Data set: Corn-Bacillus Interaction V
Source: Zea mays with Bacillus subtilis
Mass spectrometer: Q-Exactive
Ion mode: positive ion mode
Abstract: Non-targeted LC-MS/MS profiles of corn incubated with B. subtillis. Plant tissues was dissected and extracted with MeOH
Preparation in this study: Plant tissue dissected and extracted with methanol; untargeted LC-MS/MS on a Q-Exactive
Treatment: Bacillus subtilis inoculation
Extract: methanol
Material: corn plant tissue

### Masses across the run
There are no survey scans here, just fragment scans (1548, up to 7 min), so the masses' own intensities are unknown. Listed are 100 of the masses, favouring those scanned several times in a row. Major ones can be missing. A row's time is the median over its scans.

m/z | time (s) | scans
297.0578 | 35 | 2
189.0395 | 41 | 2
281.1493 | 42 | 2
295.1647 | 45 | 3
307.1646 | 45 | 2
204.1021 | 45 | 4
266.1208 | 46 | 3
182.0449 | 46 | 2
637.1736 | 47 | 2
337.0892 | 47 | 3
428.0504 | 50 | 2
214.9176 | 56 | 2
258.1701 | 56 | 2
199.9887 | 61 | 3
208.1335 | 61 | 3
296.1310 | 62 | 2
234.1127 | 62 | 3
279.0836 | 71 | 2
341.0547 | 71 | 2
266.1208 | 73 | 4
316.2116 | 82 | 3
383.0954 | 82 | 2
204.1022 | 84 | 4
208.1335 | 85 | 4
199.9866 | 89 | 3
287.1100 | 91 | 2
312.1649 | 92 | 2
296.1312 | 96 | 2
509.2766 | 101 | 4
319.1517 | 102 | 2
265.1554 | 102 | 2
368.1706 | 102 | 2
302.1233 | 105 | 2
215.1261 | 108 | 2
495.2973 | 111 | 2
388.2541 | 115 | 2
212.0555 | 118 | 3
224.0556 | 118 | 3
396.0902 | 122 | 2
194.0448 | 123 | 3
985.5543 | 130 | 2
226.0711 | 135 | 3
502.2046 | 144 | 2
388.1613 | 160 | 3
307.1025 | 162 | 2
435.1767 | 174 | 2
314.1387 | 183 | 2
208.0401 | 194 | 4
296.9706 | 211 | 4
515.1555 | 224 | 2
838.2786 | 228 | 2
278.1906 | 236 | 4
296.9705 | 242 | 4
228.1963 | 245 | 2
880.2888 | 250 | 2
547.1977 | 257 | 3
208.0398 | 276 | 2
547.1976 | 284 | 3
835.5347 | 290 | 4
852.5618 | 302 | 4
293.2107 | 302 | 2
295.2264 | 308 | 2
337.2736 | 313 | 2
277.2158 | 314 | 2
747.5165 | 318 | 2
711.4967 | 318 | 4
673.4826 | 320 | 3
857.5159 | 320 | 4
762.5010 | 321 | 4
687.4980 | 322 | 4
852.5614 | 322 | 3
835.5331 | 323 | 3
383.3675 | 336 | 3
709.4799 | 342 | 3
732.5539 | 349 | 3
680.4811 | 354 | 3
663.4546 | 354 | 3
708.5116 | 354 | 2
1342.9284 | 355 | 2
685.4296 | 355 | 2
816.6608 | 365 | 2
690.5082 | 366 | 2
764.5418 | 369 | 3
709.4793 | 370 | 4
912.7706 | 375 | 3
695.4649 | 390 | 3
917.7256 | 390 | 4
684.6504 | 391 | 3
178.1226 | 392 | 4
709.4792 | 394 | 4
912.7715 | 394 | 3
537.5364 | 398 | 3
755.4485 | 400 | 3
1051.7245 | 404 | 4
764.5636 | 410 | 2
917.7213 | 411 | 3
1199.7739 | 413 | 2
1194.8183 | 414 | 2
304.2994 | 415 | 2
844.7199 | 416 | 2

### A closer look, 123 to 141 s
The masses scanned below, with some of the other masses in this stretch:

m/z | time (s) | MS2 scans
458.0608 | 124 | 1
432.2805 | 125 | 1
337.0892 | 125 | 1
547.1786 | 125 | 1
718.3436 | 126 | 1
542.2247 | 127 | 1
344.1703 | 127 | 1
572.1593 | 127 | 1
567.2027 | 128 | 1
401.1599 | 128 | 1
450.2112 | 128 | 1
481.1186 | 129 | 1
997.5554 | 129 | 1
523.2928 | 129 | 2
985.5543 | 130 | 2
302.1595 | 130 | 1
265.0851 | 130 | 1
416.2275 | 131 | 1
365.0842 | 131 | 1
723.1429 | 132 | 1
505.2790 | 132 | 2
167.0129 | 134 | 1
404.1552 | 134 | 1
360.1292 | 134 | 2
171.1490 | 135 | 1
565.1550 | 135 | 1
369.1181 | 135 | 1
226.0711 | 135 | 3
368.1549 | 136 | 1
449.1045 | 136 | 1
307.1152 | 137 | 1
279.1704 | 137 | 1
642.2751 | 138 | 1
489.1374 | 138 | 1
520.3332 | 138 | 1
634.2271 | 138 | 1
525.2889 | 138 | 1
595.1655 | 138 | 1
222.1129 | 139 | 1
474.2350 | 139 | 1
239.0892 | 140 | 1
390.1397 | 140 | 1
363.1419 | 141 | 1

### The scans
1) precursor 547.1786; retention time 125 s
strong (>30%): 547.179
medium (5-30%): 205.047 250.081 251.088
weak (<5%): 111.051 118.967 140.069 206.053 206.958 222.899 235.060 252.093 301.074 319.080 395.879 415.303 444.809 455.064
Ion C25H32NaO12+, likely [M+Na]+ of C25H32O12; structure open.
Peak formulas, by exact mass:
- 205.047 C9H10NaO4+
- 235.060 C12H11O5+
- 250.081 C11H15NaO5+•
- 251.088 C11H16NaO5+
- 319.080 C14H16NaO7+
- 547.179 C25H32NaO12+ precursor

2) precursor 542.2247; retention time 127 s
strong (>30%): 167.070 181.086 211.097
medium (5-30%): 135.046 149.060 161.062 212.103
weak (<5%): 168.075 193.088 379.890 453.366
Appears at about the same time as scan 1, and together they fit one molecule, C25H32O12, as [M+Na]+ there and [M+NH4]+ here. The ion is then C25H36NO12+.
Peak formulas, by exact mass:
- 149.060 C9H9O2+
- 167.070 C9H11O3+
- 181.086 C10H13O3+
- 211.097 C11H15O4+

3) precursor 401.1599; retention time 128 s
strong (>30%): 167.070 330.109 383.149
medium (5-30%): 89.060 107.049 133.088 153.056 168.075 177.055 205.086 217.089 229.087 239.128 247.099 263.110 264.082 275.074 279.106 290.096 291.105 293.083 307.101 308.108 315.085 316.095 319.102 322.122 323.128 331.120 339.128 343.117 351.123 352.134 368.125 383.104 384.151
Ion formula C22H25O7+; adduct and structure open.
Peak formulas, by exact mass:
- 89.060 C4H9O2+
- 107.049 C7H7O+
- 167.070 C9H11O3+
- 177.055 C10H9O3+
- 205.086 C12H13O3+
- 239.128 C13H19O4+
- 315.085 C17H15O6+ loss of C5H10O
- 316.095 C17H16O6+•
- 323.128 C20H19O4+ loss of C2H6O3
- 330.109 C18H18O6+•
- 343.117 C19H19O6+ loss of C3H6O
- 351.123 C21H19O5+
- 368.125 C21H20O6+•
- 383.149 C22H23O6+ loss of H2O
Chance of each structure:
- 28% syringaresinol, COc1cc(C2OCC3C(c4cc(OC)c(O)c(OC)c4)OCC23)cc(OC)c1O as [M+H-H2O]+
- 4% COc1cc(-c2oc(-c3cc(OC)c(O)c(OC)c3)c(C)c2C)cc(OC)c1O as [M+H]+
- 68% other

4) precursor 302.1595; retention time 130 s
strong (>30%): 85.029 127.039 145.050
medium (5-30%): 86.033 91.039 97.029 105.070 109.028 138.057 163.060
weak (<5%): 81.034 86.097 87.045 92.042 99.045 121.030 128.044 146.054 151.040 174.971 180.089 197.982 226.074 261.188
[M+NH4]+ of C14H20O6: Phenylethyl 2-Glucoside, OCC1OC(OCCc2ccccc2)C(O)C(O)C1O, or an isomer much like it.
Peak formulas, by exact mass:
- 85.029 C4H5O2+
- 91.039 C3H7O3+
- 97.029 C5H5O2+
- 99.045 C5H7O2+
- 105.070 C8H9+
- 109.028 C6H5O2+
- 127.039 C6H7O3+
- 145.050 C6H9O4+
- 163.060 C6H11O5+

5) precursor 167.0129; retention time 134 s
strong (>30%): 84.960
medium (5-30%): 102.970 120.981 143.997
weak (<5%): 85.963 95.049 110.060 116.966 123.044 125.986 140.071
Reads as calcium adduct ion (CaC5H7N2O2+).

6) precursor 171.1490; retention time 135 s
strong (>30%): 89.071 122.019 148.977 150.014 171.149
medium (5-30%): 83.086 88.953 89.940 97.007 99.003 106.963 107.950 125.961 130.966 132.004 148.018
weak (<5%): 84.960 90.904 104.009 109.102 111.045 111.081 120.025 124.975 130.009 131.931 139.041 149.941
Tentative composition C9H19N2O+. This spectrum alone may not be enough to confirm it. Some main peaks are unassigned, so the spectrum may be mixed.

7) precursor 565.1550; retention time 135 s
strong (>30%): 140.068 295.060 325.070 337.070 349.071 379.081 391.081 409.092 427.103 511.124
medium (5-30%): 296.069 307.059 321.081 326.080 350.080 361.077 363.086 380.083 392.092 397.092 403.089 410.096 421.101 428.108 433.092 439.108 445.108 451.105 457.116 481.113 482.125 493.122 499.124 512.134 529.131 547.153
Ion formula C26H29O14+; adduct and structure open.

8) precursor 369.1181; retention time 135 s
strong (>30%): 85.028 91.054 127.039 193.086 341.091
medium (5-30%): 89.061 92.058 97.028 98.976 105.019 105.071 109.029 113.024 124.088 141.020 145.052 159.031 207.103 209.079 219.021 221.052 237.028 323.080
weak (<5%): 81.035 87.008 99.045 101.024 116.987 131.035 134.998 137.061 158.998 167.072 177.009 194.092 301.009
Ion formula C17H21O9+; adduct and structure open. Class: Organooxygen compounds. A better scan would help confirm this.
Peak formulas, by exact mass:
- 85.028 C4H5O2+
- 89.061 C4H9O2+
- 91.054 C7H7+
- 97.028 C5H5O2+
- 99.045 C5H7O2+
- 105.071 C8H9+
- 109.029 C6H5O2+
- 113.024 C5H5O3+
- 127.039 C6H7O3+
- 131.035 C5H7O4+
- 193.086 C11H13O3+

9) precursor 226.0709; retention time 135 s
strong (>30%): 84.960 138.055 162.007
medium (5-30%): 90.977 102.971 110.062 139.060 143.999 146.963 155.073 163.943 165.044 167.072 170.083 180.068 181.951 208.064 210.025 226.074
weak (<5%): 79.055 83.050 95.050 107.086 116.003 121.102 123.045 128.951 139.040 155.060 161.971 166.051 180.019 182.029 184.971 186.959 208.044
Ion formula C10H12NO5+; adduct and structure open. A better scan would help confirm this. Some main peaks are unassigned, so the spectrum may be mixed.

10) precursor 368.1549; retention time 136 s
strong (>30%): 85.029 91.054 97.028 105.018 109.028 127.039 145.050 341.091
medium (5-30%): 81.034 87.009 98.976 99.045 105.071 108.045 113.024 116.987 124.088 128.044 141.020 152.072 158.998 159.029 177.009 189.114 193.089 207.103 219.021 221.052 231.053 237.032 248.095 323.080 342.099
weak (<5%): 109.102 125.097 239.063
Tentative composition C14H26NO10+.
Peak formulas, by exact mass:
- 81.034 C5H5O+
- 85.029 C4H5O2+
- 87.009 C3H3O3+
- 91.054 C7H7+
- 97.028 C5H5O2+
- 99.045 C5H7O2+
- 105.018 C3H5O4+
- 109.028 C6H5O2+
- 109.102 C8H13+
- 113.024 C5H5O3+
- 125.097 C8H13O+
- 127.039 C6H7O3+
- 145.050 C6H9O4+
- 159.029 C6H7O5+
- 189.114 C12H15NO+•
- 207.103 C12H15O3+

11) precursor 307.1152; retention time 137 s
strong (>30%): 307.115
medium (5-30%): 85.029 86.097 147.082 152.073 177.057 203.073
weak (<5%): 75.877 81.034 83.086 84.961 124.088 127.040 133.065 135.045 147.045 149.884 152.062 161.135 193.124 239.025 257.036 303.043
Low-mass fragments fit 86.097 C5H12N+, 83.086 C6H11+, 81.034 C5H5O+. Commonly read as 86.097 (leucine or isoleucine immonium), though other structures fit. No formula scored well. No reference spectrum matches.

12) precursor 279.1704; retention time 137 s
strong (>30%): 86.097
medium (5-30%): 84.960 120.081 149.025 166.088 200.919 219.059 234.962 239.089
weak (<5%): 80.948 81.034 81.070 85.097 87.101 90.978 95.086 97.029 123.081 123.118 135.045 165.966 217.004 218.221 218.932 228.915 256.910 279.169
[M+H]+ of C15H22N2O3; a weak lead is H-Leu-Phe-OH, CC(C)CC(N)C(=O)NC(Cc1ccccc1)C(=O)O or something close to it. A better scan would help confirm this.
Peak formulas, by exact mass:
- 86.097 C5H12N+
- 120.081 C8H10N+
- 123.118 C9H15+
- 135.045 C8H7O2+
- 279.169 C15H23N2O3+ precursor
Chance of each structure for C15H22N2O3 [M+H]+:
- 29% H-Leu-Phe-OH, CC(C)CC(N)C(=O)NC(Cc1ccccc1)C(=O)O
- 4% H-Ile-Phe, CCC(C)C(N)C(=O)NC(Cc1ccccc1)C(=O)O
- 67% other

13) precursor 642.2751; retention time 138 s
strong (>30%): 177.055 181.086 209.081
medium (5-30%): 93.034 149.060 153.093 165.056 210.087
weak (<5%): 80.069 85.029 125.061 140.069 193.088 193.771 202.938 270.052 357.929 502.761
Ion C30H44NO14+, likely [M+NH4]+ of C30H40O14; structure open.
Peak formulas, by exact mass:
- 93.034 C6H5O+
- 149.060 C9H9O2+
- 177.055 C10H9O3+
- 181.086 C10H13O3+
- 209.081 C11H13O4+

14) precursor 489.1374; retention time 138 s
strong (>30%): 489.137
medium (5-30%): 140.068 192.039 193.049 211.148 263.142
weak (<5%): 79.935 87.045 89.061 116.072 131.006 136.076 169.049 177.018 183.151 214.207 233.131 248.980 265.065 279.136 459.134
Ion C22H26NaO11+, likely [M+Na]+ of C22H26O11; structure open.
Peak formulas, by exact mass:
- 87.045 C4H7O2+
- 89.061 C4H9O2+
- 169.049 C8H9O4+
- 177.018 C9H5O4+
- 192.039 C8H9NaO4+•
- 193.049 C10H9O4+
- 211.148 C16H19+
- 279.136 C17H20NaO2+
- 489.137 C22H26NaO11+ precursor

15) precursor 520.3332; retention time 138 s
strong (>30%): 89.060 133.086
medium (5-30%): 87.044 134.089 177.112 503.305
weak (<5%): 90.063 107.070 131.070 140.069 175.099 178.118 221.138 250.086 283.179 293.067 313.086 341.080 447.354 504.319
[M+NH4]+, C22H46O12, OCCOCCOCCOCCOCCOCCOCCOCCOCCOCCOCCO, undecaethylene glycol [level 2].
Peak formulas, by exact mass:
- 87.044 C4H7O2+
- 89.060 C4H9O2+ (piece *CCOCCO)
- 131.070 C6H11O3+
- 133.086 C6H13O3+ (piece *CCOCCOCCO)
- 177.112 C8H17O4+ (piece *CCOCCOCCOCCO)
- 221.138 C10H21O5+ (piece *CCOCCOCCOCCOCCO)
- 503.305 C22H47O12+ loss of NH3

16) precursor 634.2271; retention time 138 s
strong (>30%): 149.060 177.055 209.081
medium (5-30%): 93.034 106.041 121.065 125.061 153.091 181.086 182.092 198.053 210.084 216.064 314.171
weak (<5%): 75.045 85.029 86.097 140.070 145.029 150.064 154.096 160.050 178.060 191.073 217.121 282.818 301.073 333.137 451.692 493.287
Low-mass fragments fit 121.065 C8H9O+, 93.034 C6H5O+. No formula scored well. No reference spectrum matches.

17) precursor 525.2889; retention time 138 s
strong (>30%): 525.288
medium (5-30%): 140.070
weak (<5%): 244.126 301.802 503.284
Elutes with scan 15, and the two masses fit one molecule, C22H46O12, as [M+NH4]+ there and [M+Na]+ here. So this ion is probably C22H46NaO12+.

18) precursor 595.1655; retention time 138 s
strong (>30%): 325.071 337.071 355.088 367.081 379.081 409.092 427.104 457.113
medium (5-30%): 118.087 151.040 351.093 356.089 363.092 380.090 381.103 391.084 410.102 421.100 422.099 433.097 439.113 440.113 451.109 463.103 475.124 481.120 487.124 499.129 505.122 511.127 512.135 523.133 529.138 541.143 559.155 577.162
Ion formula C27H31O15+; adduct and structure open.
Peak formulas, by exact mass:
- 325.071 C18H13O6+
- 337.071 C19H13O6+
- 351.093 C13H19O11+
- 355.088 C12H19O12+
- 363.092 C14H19O11+
- 367.081 C20H15O7+
- 380.090 C21H16O7+•
- 381.103 C14H21O12+
- 427.104 C22H19O9+
- 433.097 C17H21O13+
- 451.109 C17H23O14+
- 457.113 C23H21O10+
- 463.103 C25H19O9+
- 475.124 C23H23O11+
- 481.120 C18H25O15+
- 487.124 C24H23O11+

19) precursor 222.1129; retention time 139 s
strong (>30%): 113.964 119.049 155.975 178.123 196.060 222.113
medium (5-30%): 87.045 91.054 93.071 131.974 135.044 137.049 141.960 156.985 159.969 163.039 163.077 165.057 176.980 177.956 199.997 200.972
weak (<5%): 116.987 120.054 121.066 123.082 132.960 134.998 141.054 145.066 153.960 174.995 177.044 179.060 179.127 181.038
Tentative composition C12H16NO3+. Some main peaks are unassigned, so the spectrum may be mixed.

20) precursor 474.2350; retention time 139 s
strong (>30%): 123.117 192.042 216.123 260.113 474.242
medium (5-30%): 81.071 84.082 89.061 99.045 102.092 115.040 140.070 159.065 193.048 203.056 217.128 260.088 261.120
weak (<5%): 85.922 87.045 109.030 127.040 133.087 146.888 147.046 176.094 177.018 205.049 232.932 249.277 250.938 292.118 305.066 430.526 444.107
Low-mass fragments fit 159.065 C7H11O4+, 123.117 C9H15+. No formula scored well. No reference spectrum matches.

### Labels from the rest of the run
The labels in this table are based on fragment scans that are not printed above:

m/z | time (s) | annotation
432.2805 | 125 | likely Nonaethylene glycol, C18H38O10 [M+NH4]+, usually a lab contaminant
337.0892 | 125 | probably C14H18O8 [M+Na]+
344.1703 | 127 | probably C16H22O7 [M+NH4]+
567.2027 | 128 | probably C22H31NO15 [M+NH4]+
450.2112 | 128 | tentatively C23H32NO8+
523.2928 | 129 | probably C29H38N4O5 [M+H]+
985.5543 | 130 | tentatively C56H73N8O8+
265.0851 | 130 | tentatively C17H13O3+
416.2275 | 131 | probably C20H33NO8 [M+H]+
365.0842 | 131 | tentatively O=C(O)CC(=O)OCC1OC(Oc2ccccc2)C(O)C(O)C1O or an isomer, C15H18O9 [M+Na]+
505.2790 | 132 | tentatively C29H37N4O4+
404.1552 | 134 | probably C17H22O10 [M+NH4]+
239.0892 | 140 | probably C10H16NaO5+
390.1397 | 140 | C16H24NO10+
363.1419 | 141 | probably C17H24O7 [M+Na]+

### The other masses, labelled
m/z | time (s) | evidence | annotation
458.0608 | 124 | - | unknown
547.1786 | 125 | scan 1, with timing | probably [M+Na]+ of the molecule that gives 542.2247 (C25H32O12)
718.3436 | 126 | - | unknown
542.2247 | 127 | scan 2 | probably C25H32O12 [M+NH4]+
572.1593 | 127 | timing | probably [M+Na]+ of the molecule that gives 567.2027 (C22H31NO15)
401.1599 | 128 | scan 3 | C22H25O7+
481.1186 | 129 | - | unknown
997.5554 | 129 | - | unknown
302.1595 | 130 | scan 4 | Phenylethyl 2-Glucoside or an isomer, C14H20O6 [M+NH4]+
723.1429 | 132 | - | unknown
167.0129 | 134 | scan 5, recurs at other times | probably a calcium adduct ion (perhaps background, or a peak's tail)
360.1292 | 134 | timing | probably [M+NH4]+ of the molecule that gives 365.0842 (tentatively O=C(O)CC(=O)OCC1OC(Oc2ccccc2)C(O)C(O)C1O or an isomer)
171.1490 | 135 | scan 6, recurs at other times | tentatively C9H19N2O+ (the spectrum may be mixed) (perhaps background, or a peak's tail)
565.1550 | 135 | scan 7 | probably C26H29O14+
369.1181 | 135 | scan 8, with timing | probably [M+H-H2O]+ of the molecule that gives 404.1552 (C17H22O10)
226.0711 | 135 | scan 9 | probably C10H12NO5+ (the spectrum may be mixed)
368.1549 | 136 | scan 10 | tentatively C14H26NO10+
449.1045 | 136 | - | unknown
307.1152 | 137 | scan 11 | unknown
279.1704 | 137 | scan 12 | tentatively H-Leu-Phe-OH or an isomer, C15H22N2O3 [M+H]+
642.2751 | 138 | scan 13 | probably C30H40O14 [M+NH4]+
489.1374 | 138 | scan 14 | probably C22H26O11 [M+Na]+
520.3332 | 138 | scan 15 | putatively undecaethylene glycol, C22H46O12 [M+NH4]+, usually a lab contaminant
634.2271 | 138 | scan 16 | unknown
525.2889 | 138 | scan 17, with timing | probably [M+Na]+ of the molecule that gives 520.3332 (putatively undecaethylene glycol), usually a lab contaminant
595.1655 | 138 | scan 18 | C27H31O15+
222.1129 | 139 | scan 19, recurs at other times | tentatively C12H16NO3+ (the spectrum may be mixed) (perhaps background, or a peak's tail)
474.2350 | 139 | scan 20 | unknown

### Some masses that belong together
- At 127 s, 2 masses probably come from one molecule, C25H32O12: 542.2247 [M+NH4]+ and 547.1786 [M+Na]+.
- At 128 s, 2 masses probably come from one molecule, C22H31NO15: 567.2027 [M+NH4]+ and 572.1593 [M+Na]+.
- At 131 s, 2 masses probably come from one molecule, tentatively O=C(O)CC(=O)OCC1OC(Oc2ccccc2)C(O)C(O)C1O or an isomer (C15H18O9): 365.0842 [M+Na]+ and 360.1292 [M+NH4]+.
- At 134 s, 2 masses probably come from one molecule, C17H22O10: 404.1552 [M+NH4]+ and 369.1181 [M+H-H2O]+.
- At 138 s, 2 masses probably come from one molecule, putatively undecaethylene glycol (C22H46O12), usually a lab contaminant: 520.3332 [M+NH4]+ and 525.2889 [M+Na]+.